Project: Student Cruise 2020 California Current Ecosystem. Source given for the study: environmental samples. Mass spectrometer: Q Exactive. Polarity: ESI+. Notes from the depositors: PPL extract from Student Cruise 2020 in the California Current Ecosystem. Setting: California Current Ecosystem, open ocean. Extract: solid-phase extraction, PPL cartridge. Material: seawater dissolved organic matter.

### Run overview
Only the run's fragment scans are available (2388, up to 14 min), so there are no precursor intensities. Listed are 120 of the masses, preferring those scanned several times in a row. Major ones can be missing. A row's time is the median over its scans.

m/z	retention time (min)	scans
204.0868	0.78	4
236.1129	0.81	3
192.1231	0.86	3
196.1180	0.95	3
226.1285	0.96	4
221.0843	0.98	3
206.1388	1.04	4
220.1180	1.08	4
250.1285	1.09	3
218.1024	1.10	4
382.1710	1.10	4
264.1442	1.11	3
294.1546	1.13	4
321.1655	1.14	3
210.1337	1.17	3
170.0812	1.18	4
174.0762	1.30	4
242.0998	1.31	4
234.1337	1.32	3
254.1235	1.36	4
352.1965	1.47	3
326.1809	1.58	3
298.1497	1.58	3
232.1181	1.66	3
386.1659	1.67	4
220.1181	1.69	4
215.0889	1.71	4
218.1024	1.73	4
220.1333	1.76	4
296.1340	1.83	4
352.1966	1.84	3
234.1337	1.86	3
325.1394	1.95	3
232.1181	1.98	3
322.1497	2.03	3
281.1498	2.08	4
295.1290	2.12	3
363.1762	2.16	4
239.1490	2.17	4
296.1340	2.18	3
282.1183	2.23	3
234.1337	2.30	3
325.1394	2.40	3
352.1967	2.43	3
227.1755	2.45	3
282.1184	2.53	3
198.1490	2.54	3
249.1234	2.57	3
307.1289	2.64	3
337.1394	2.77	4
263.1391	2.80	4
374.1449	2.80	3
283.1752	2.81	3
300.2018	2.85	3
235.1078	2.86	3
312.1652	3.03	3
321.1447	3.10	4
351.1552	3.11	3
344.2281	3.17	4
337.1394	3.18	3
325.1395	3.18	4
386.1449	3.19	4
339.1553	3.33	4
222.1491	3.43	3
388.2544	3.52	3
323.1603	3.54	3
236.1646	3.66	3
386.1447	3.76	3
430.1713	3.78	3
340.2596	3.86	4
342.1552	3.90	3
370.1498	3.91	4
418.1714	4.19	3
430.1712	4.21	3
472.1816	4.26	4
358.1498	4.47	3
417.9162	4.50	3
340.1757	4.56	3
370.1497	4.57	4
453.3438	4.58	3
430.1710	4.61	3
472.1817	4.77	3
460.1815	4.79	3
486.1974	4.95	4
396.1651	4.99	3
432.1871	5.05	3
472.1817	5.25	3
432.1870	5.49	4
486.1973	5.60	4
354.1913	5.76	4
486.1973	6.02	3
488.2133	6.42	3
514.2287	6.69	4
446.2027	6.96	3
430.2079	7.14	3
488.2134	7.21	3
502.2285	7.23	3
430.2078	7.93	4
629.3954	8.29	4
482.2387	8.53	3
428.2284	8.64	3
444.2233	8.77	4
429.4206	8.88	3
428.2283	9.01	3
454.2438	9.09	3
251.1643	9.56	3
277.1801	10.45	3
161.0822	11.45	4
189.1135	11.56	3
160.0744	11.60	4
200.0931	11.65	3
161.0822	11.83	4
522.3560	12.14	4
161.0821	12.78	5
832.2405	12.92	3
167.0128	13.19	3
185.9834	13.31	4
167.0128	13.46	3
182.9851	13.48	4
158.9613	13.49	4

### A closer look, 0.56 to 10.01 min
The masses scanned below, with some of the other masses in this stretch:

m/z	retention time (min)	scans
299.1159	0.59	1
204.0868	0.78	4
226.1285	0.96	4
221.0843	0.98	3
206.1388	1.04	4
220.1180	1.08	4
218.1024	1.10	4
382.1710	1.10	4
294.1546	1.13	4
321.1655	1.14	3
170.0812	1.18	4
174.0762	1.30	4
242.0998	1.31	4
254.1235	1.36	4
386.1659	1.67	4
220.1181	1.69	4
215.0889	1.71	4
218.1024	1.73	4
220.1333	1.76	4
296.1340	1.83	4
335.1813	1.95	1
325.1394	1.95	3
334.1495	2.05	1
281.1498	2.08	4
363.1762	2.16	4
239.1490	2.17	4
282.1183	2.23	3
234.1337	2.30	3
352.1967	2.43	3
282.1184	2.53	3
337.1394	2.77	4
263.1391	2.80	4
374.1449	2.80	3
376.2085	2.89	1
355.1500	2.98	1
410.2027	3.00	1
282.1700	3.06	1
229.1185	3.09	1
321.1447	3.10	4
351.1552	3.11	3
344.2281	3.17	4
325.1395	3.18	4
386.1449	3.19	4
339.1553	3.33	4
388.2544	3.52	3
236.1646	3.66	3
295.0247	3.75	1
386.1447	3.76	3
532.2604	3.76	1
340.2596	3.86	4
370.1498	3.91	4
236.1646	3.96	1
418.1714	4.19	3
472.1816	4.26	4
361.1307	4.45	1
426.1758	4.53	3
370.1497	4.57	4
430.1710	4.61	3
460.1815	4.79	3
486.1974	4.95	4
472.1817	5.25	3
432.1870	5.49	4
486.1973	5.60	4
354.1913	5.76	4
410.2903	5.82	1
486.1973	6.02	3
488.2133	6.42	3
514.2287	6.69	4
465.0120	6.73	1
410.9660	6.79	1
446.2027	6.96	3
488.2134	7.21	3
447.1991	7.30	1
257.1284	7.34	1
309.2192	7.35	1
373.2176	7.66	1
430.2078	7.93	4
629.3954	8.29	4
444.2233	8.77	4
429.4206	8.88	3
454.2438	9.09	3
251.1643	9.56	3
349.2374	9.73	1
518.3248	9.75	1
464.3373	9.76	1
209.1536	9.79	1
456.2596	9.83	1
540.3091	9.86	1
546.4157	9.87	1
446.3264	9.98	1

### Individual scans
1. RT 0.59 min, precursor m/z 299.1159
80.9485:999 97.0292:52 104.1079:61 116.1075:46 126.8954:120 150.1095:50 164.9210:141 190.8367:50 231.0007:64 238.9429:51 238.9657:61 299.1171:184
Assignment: Small ions: 104.1079 C5H14NO+, 97.0292 C5H5O2+. No formula scored well. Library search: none.

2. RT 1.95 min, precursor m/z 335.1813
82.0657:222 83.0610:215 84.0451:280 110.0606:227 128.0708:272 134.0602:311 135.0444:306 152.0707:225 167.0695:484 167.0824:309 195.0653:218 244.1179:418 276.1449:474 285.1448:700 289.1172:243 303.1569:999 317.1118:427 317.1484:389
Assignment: Losses from the precursor: CH4O to 303.1569, C3H9NO2 to 244.1179. Small ions: 167.0824 C8H11N2O2+, 134.0602 C8H8NO+, 128.0708 C6H10NO2+, 110.0606 C6H8NO+, 84.0451 C4H6NO+, 83.0610 C4H7N2+, 82.0657 C5H8N+. No formula scored well. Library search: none.

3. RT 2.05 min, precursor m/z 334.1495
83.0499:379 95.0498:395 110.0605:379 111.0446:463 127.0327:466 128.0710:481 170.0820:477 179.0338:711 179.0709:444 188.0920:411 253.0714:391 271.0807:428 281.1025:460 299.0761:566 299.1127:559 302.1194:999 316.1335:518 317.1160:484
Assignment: Losses from the precursor: H2O + NH3 to 299.1127, C6H10O4 to 188.0920. Small ions: 170.0820 C8H12NO3+, 128.0710 C6H10NO2+, 111.0446 C6H7O2+, 110.0605 C6H8NO+, 95.0498 C6H7O+, 83.0499 C5H7O+. No formula scored well. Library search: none.

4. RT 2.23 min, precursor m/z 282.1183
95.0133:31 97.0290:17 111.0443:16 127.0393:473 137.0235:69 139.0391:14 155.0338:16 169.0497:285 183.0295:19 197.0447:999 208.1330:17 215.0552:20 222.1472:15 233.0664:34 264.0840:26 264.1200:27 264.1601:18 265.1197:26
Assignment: Likely formula C10H16O8 ([M+NH4]+, ion C10H20NO8+).
Peak assignments: m/z 197.0447 C9H9O5+ | m/z 169.0497 C8H9O4+ | m/z 137.0235 C7H5O3+ | m/z 127.0393 C6H7O3+

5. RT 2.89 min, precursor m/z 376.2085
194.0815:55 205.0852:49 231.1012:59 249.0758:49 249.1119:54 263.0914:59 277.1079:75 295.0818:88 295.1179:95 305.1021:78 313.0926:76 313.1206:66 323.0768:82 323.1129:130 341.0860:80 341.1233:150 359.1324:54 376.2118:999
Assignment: No formula scored well. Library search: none.

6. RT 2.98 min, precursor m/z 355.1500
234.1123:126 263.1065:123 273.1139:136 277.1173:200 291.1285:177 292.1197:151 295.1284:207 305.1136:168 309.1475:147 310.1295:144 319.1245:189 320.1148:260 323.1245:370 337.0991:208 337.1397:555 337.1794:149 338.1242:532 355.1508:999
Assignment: Ion formula probably C16H23N2O7+. Another ion of the same compound would help confirm this.
Peak assignments: m/z 355.1508 C16H23N2O7+ precursor | m/z 338.1242 C16H20NO7+ loss of NH3 | m/z 337.1397 C16H21N2O6+ loss of H2O | m/z 323.1245 C15H19N2O6+ loss of CH4O | m/z 320.1148 C16H18NO6+ loss of H2O + NH3 | m/z 310.1295 C15H20NO6+ loss of CH3NO | m/z 305.1136 C15H17N2O5+ | m/z 292.1197 C15H18NO5+ loss of CH5NO2

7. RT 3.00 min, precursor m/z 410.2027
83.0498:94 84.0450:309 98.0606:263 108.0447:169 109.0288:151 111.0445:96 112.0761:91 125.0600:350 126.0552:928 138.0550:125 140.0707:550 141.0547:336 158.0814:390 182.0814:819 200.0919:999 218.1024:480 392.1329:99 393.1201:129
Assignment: Formula candidates: C17H32NO10+ 0.77. Assuming C17H32NO10+: fragment formulas: 218.1024 C9H16NO5+, 200.0919 C9H14NO4+, 182.0814 C9H12NO3+, 158.0814 C7H12NO3+, 141.0547 C7H9O3+, 125.0600 C7H9O2+, 111.0445 C6H7O2+, 109.0288 C6H5O2+, 83.0498 C5H7O+. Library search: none.

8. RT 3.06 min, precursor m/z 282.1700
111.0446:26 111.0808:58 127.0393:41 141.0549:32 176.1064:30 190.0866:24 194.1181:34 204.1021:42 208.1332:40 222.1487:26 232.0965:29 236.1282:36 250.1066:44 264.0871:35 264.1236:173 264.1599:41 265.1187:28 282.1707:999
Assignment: Ion formula probably C15H24NO4+.

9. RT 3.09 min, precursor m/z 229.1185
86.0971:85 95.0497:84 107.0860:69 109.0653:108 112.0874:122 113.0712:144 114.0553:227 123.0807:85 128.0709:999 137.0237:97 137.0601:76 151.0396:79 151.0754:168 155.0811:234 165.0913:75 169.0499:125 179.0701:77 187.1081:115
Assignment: Ion formula probably C10H17N2O4+.
Peak assignments: m/z 187.1081 C8H15N2O3+ loss of C2H2O | m/z 169.0499 C8H9O4+ loss of C2H8N2 | m/z 151.0754 C9H11O2+ loss of CH6N2O2 | m/z 151.0396 C8H7O3+ | m/z 137.0601 C8H9O2+ loss of C2H8N2O2 | m/z 137.0237 C7H5O3+ | m/z 128.0709 C6H10NO2+ | m/z 123.0807 C8H11O+ | m/z 114.0553 C5H8NO2+ | m/z 113.0712 C5H9N2O+ | m/z 109.0653 C7H9O+ | m/z 107.0860 C8H11+ | m/z 95.0497 C6H7O+ | m/z 86.0971 C5H12N+

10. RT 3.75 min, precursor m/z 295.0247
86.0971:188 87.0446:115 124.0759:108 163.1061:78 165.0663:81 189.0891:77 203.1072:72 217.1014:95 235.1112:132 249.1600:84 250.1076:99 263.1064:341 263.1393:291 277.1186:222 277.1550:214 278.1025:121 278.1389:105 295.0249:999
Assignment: Small ions: 87.0446 C4H7O2+, 86.0971 C5H12N+. No formula scored well. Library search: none.

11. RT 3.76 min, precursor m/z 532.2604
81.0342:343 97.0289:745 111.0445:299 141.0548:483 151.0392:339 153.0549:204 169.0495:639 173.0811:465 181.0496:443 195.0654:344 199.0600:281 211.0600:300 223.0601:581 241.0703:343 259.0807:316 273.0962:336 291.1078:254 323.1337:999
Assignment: Likely formula C21H38O14 ([M+NH4]+, ion C21H42NO14+). Class: Organooxygen compounds.
Peak assignments: m/z 291.1078 C12H19O8+ | m/z 223.0601 C11H11O5+ | m/z 211.0600 C10H11O5+ | m/z 199.0600 C9H11O5+ | m/z 195.0654 C10H11O4+ | m/z 181.0496 C9H9O4+ | m/z 173.0811 C8H13O4+ | m/z 169.0495 C8H9O4+ | m/z 153.0549 C8H9O3+ | m/z 151.0392 C8H7O3+ | m/z 141.0548 C7H9O3+ | m/z 111.0445 C6H7O2+ | m/z 97.0289 C5H5O2+ | m/z 81.0342 C5H5O+

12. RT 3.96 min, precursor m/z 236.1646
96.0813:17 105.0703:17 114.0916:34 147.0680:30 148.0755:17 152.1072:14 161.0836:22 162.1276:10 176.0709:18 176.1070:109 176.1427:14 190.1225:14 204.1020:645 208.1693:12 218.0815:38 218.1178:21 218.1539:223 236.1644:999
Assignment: Ion formula probably C14H22NO2+.

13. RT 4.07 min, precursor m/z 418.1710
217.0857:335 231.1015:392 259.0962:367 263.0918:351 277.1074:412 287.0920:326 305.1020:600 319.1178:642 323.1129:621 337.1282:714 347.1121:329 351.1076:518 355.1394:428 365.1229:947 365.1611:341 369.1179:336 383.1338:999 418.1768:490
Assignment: Likely formula C18H24O10 ([M+NH4]+, ion C18H28NO10+).

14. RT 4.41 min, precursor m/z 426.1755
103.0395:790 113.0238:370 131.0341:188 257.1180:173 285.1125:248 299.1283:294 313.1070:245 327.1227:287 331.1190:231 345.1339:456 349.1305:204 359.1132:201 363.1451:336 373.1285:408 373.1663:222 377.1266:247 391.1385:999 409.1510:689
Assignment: Likely formula C20H24O9 ([M+NH4]+, ion C20H28NO9+).
Peak assignments: m/z 409.1510 C20H25O9+ loss of NH3 | m/z 373.1285 C20H21O7+ loss of 2 H2O + NH3 | m/z 363.1451 C19H23O7+ loss of CH5NO2 | m/z 359.1132 C19H19O7+ | m/z 349.1305 C18H21O7+ loss of C2H7NO2 | m/z 345.1339 C19H21O6+ | m/z 331.1190 C18H19O6+ | m/z 299.1283 C18H19O4+ | m/z 285.1125 C17H17O4+ | m/z 257.1180 C16H17O3+ | m/z 131.0341 C5H7O4+ | m/z 113.0238 C5H5O3+ | m/z 103.0395 C4H7O3+

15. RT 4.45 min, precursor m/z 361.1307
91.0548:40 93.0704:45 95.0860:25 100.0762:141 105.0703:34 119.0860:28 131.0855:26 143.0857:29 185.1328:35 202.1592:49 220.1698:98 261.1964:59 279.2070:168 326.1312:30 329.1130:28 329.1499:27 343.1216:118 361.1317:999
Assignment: Losses from the precursor: H2O to 343.1216. Small ions: 143.0857 C11H11+, 131.0855 C10H11+, 119.0860 C9H11+, 105.0703 C8H9+, 100.0762 C5H10NO+, 95.0860 C7H11+, 93.0704 C7H9+, 91.0548 C7H7+. No formula scored well. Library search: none.

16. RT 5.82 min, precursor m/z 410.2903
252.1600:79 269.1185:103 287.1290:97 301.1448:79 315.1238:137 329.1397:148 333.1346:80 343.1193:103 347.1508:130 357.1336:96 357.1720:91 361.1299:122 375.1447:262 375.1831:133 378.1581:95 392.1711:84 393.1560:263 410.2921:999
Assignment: No formula scored well. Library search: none.

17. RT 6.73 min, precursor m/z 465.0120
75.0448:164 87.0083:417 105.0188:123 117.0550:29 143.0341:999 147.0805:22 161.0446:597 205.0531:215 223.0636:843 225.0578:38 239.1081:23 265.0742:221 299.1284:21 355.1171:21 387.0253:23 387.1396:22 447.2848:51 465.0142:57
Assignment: Small ions: 105.0188 C3H5O4+, 87.0083 C3H3O3+, 75.0448 C3H7O2+. No formula scored well. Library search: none.

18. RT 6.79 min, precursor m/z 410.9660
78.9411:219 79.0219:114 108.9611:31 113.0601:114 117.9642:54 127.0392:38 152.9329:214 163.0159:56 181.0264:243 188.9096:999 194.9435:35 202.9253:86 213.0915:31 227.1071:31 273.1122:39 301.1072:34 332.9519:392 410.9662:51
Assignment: Likely inorganic or metal-containing ion. A better scan would help confirm this.

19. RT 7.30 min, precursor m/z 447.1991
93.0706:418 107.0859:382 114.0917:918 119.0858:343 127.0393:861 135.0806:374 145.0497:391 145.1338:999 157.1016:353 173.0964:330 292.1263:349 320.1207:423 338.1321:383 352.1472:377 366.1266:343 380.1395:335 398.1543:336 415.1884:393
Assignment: Small ions: 157.1016 C12H13+, 145.1338 C7H17N2O+, 135.0806 C9H11O+, 127.0393 C6H7O3+, 119.0858 C9H11+, 114.0917 C6H12NO+, 107.0859 C8H11+, 93.0706 C7H9+. No formula scored well. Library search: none.

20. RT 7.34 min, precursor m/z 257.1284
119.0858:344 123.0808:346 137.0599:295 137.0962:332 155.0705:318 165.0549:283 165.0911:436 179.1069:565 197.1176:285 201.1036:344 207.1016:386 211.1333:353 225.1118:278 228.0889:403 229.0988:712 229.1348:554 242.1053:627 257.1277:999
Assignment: Losses from the precursor: CO to 229.1348, C2H4 to 229.0988. Small ions: 137.0962 C9H13O+, 123.0808 C8H11O+, 119.0858 C9H11+. No formula scored well. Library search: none.

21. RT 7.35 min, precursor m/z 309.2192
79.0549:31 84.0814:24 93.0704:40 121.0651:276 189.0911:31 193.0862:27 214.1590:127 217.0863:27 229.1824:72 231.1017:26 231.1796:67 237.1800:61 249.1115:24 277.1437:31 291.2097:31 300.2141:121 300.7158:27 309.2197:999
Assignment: Losses from the precursor: H2O to 291.2097. Small ions: 121.0651 C8H9O+, 93.0704 C7H9+, 84.0814 C5H10N+, 79.0549 C6H7+. No formula scored well. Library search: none.

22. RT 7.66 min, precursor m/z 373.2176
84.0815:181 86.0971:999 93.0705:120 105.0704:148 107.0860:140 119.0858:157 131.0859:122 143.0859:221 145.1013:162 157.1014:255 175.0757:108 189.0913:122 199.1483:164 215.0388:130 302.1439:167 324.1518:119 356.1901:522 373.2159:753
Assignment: Small ions: 157.1014 C12H13+, 145.1013 C11H13+, 143.0859 C11H11+, 131.0859 C10H11+, 119.0858 C9H11+, 107.0860 C8H11+, 105.0704 C8H9+, 93.0705 C7H9+, 86.0971 C5H12N+, 84.0815 C5H10N+. No formula scored well. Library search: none.

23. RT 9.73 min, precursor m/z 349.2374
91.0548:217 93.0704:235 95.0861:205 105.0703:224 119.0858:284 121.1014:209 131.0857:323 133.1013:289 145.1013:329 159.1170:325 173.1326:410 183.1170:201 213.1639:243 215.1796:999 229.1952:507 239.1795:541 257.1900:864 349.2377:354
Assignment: The ion is C21H33O4+.
Peak assignments: m/z 349.2377 C21H33O4+ precursor | m/z 257.1900 C18H25O+ loss of C3H8O3 | m/z 239.1795 C18H23+ | m/z 229.1952 C17H25+ | m/z 215.1796 C16H23+ | m/z 213.1639 C16H21+ | m/z 183.1170 C14H15+ | m/z 173.1326 C13H17+ | m/z 159.1170 C12H15+ | m/z 145.1013 C11H13+ | m/z 133.1013 C10H13+ | m/z 131.0857 C10H11+ | m/z 121.1014 C9H13+ | m/z 119.0858 C9H11+ | m/z 105.0703 C8H9+ | m/z 95.0861 C7H11+ | m/z 93.0704 C7H9+ | m/z 91.0548 C7H7+

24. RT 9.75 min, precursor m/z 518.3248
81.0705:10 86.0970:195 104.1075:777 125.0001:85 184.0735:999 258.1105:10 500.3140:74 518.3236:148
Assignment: [M+H]+ of LPC 18:3, C26H48NO7P (rule-based lipid annotation).
Peak assignments: m/z 518.3236 C26H49NO7P+ precursor | m/z 500.3140 C26H47NO6P+ loss of H2O | m/z 184.0735 C5H15NO4P+ | m/z 125.0001 C2H6O4P+ | m/z 104.1075 C5H14NO+ | m/z 86.0970 C5H12N+

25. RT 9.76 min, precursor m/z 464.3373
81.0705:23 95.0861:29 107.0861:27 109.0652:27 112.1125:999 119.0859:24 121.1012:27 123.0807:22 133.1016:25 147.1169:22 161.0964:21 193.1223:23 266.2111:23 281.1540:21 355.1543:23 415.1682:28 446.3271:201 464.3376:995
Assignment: The ion is C27H46NO5+. Class: Steroids and steroid derivatives.
Peak assignments: m/z 464.3376 C27H46NO5+ precursor | m/z 446.3271 C27H44NO4+ loss of H2O | m/z 112.1125 C7H14N+

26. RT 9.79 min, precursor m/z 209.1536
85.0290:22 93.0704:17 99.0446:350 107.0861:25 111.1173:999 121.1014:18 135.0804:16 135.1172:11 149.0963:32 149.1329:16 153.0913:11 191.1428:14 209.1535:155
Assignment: The ion is C13H21O2+.
Peak assignments: m/z 209.1535 C13H21O2+ precursor | m/z 111.1173 C8H15+ loss of C5H6O2 | m/z 99.0446 C5H7O2+

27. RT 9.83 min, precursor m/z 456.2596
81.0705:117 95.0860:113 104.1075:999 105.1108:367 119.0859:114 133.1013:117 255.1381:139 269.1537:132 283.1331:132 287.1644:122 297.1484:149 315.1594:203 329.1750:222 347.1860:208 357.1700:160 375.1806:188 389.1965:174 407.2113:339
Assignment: The ion is C23H38NO8+.
Peak assignments: m/z 389.1965 C22H29O6+ | m/z 375.1806 C21H27O6+ | m/z 357.1700 C21H25O5+ | m/z 347.1860 C20H27O5+ | m/z 329.1750 C20H25O4+ | m/z 133.1013 C10H13+ | m/z 119.0859 C9H11+ | m/z 95.0860 C7H11+ | m/z 81.0705 C6H9+

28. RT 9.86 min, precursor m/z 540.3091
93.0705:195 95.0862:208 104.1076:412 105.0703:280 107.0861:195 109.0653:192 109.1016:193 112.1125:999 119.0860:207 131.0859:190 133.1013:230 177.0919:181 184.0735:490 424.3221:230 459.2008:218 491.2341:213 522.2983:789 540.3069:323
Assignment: Lipid: LPC 20:6 (C28H46NO7P, [M+H]+).
Peak assignments: m/z 540.3069 C28H47NO7P+ precursor | m/z 522.2983 C28H45NO6P+ loss of H2O | m/z 184.0735 C5H15NO4P+ | m/z 177.0919 C11H13O2+ | m/z 133.1013 C10H13+ | m/z 131.0859 C10H11+ | m/z 119.0860 C9H11+ | m/z 112.1125 C7H14N+ | m/z 109.1016 C8H13+ | m/z 109.0653 C7H9O+ | m/z 107.0861 C8H11+ | m/z 105.0703 C8H9+ | m/z 104.1076 C5H14NO+ | m/z 95.0862 C7H11+ | m/z 93.0705 C7H9+

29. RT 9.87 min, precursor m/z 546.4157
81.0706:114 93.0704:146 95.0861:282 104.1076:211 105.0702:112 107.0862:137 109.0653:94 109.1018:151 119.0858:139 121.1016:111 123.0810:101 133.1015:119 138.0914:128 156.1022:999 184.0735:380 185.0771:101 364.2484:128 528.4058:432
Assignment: Formula only (level 4): ion C33H56NO5+; adduct uncertain.
Peak assignments: m/z 528.4058 C33H54NO4+ loss of H2O | m/z 156.1022 C8H14NO2+ | m/z 138.0914 C8H12NO+ | m/z 133.1015 C10H13+ | m/z 123.0810 C8H11O+ | m/z 121.1016 C9H13+ | m/z 119.0858 C9H11+ | m/z 109.1018 C8H13+ | m/z 109.0653 C7H9O+ | m/z 107.0862 C8H11+ | m/z 105.0702 C8H9+ | m/z 104.1076 C5H14NO+ | m/z 95.0861 C7H11+ | m/z 93.0704 C7H9+ | m/z 81.0706 C6H9+

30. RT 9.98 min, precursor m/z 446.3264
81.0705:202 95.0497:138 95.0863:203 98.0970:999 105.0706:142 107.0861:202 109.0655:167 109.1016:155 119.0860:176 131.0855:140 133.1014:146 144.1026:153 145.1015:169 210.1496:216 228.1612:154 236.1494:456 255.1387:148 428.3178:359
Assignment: The ion is C27H44NO4+.
Peak assignments: m/z 428.3178 C27H42NO3+ loss of H2O | m/z 228.1612 C12H22NO3+ | m/z 210.1496 C12H20NO2+ | m/z 145.1015 C11H13+ | m/z 144.1026 C7H14NO2+ | m/z 133.1014 C10H13+ | m/z 131.0855 C10H11+ | m/z 119.0860 C9H11+ | m/z 109.1016 C8H13+ | m/z 109.0655 C7H9O+ | m/z 107.0861 C8H11+ | m/z 105.0706 C8H9+ | m/z 98.0970 C6H12N+ | m/z 95.0863 C7H11+ | m/z 95.0497 C6H7O+ | m/z 81.0705 C6H9+

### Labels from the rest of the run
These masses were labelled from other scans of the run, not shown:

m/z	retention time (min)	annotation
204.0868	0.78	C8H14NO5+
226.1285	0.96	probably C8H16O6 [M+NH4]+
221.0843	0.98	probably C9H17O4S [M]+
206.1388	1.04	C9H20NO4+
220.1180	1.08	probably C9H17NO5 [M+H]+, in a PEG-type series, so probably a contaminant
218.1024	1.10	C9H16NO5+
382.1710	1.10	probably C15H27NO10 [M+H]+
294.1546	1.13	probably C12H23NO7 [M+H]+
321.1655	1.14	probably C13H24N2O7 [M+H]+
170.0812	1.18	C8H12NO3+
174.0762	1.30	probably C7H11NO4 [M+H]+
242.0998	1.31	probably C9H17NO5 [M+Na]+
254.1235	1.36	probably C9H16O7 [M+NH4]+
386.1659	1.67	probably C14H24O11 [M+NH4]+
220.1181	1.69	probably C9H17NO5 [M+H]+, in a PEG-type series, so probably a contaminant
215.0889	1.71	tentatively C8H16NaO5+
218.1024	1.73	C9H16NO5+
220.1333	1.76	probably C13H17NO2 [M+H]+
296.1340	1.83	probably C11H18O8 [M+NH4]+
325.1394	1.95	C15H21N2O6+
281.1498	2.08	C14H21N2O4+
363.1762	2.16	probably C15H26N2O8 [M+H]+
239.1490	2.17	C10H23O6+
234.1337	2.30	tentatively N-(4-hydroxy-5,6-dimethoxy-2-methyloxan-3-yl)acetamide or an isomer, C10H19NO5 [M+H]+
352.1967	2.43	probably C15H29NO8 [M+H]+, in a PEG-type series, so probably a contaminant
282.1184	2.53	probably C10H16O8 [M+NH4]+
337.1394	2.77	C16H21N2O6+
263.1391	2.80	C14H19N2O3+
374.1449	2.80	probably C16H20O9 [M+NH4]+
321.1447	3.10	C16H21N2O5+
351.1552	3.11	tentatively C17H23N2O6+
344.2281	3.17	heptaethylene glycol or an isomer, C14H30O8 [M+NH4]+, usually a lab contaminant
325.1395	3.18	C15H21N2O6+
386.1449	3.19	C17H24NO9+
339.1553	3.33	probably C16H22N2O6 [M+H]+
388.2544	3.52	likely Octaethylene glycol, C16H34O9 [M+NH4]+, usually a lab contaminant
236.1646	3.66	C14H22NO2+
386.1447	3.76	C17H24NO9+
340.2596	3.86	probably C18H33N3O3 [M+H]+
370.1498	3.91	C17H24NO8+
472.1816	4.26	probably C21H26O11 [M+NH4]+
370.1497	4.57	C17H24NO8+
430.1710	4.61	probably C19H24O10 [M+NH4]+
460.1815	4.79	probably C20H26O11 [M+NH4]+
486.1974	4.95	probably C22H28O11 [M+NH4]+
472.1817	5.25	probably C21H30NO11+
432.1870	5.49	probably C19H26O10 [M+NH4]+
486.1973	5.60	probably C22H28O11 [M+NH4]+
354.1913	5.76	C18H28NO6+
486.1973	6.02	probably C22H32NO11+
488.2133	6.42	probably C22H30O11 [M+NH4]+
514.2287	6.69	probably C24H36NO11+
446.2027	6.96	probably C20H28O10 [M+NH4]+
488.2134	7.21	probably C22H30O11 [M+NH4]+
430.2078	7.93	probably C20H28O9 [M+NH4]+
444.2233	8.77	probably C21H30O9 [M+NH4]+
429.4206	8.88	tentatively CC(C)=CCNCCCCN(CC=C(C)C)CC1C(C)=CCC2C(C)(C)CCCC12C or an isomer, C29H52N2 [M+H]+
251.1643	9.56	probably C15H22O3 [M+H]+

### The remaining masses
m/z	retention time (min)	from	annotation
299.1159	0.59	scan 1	unknown
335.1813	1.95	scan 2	unknown
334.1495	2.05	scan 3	unknown
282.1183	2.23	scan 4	probably C10H16O8 [M+NH4]+
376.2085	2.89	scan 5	unknown
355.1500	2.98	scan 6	tentatively C16H23N2O7+
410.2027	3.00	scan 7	unknown
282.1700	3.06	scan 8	tentatively C15H24NO4+
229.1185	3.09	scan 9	tentatively C10H17N2O4+
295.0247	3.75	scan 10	unknown
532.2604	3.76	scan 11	probably C21H38O14 [M+NH4]+
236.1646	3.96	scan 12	tentatively C14H22NO2+
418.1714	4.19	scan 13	probably C18H24O10 [M+NH4]+
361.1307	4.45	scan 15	unknown
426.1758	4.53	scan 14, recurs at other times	probably C20H24O9 [M+NH4]+ (perhaps background, or a peak's tail)
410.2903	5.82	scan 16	unknown
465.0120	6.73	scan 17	unknown
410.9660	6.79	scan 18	probably an inorganic or metal-containing ion
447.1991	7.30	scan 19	unknown
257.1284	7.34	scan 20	unknown
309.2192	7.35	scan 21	unknown
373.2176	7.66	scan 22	unknown
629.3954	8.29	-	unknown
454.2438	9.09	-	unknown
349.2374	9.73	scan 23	C21H33O4+
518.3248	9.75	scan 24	LPC 18:3, C26H48NO7P [M+H]+
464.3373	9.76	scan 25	C27H46NO5+
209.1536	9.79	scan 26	C13H21O2+
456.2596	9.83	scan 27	C23H38NO8+
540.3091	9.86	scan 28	LPC 20:6, C28H46NO7P [M+H]+
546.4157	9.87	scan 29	C33H56NO5+
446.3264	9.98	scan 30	C27H44NO4+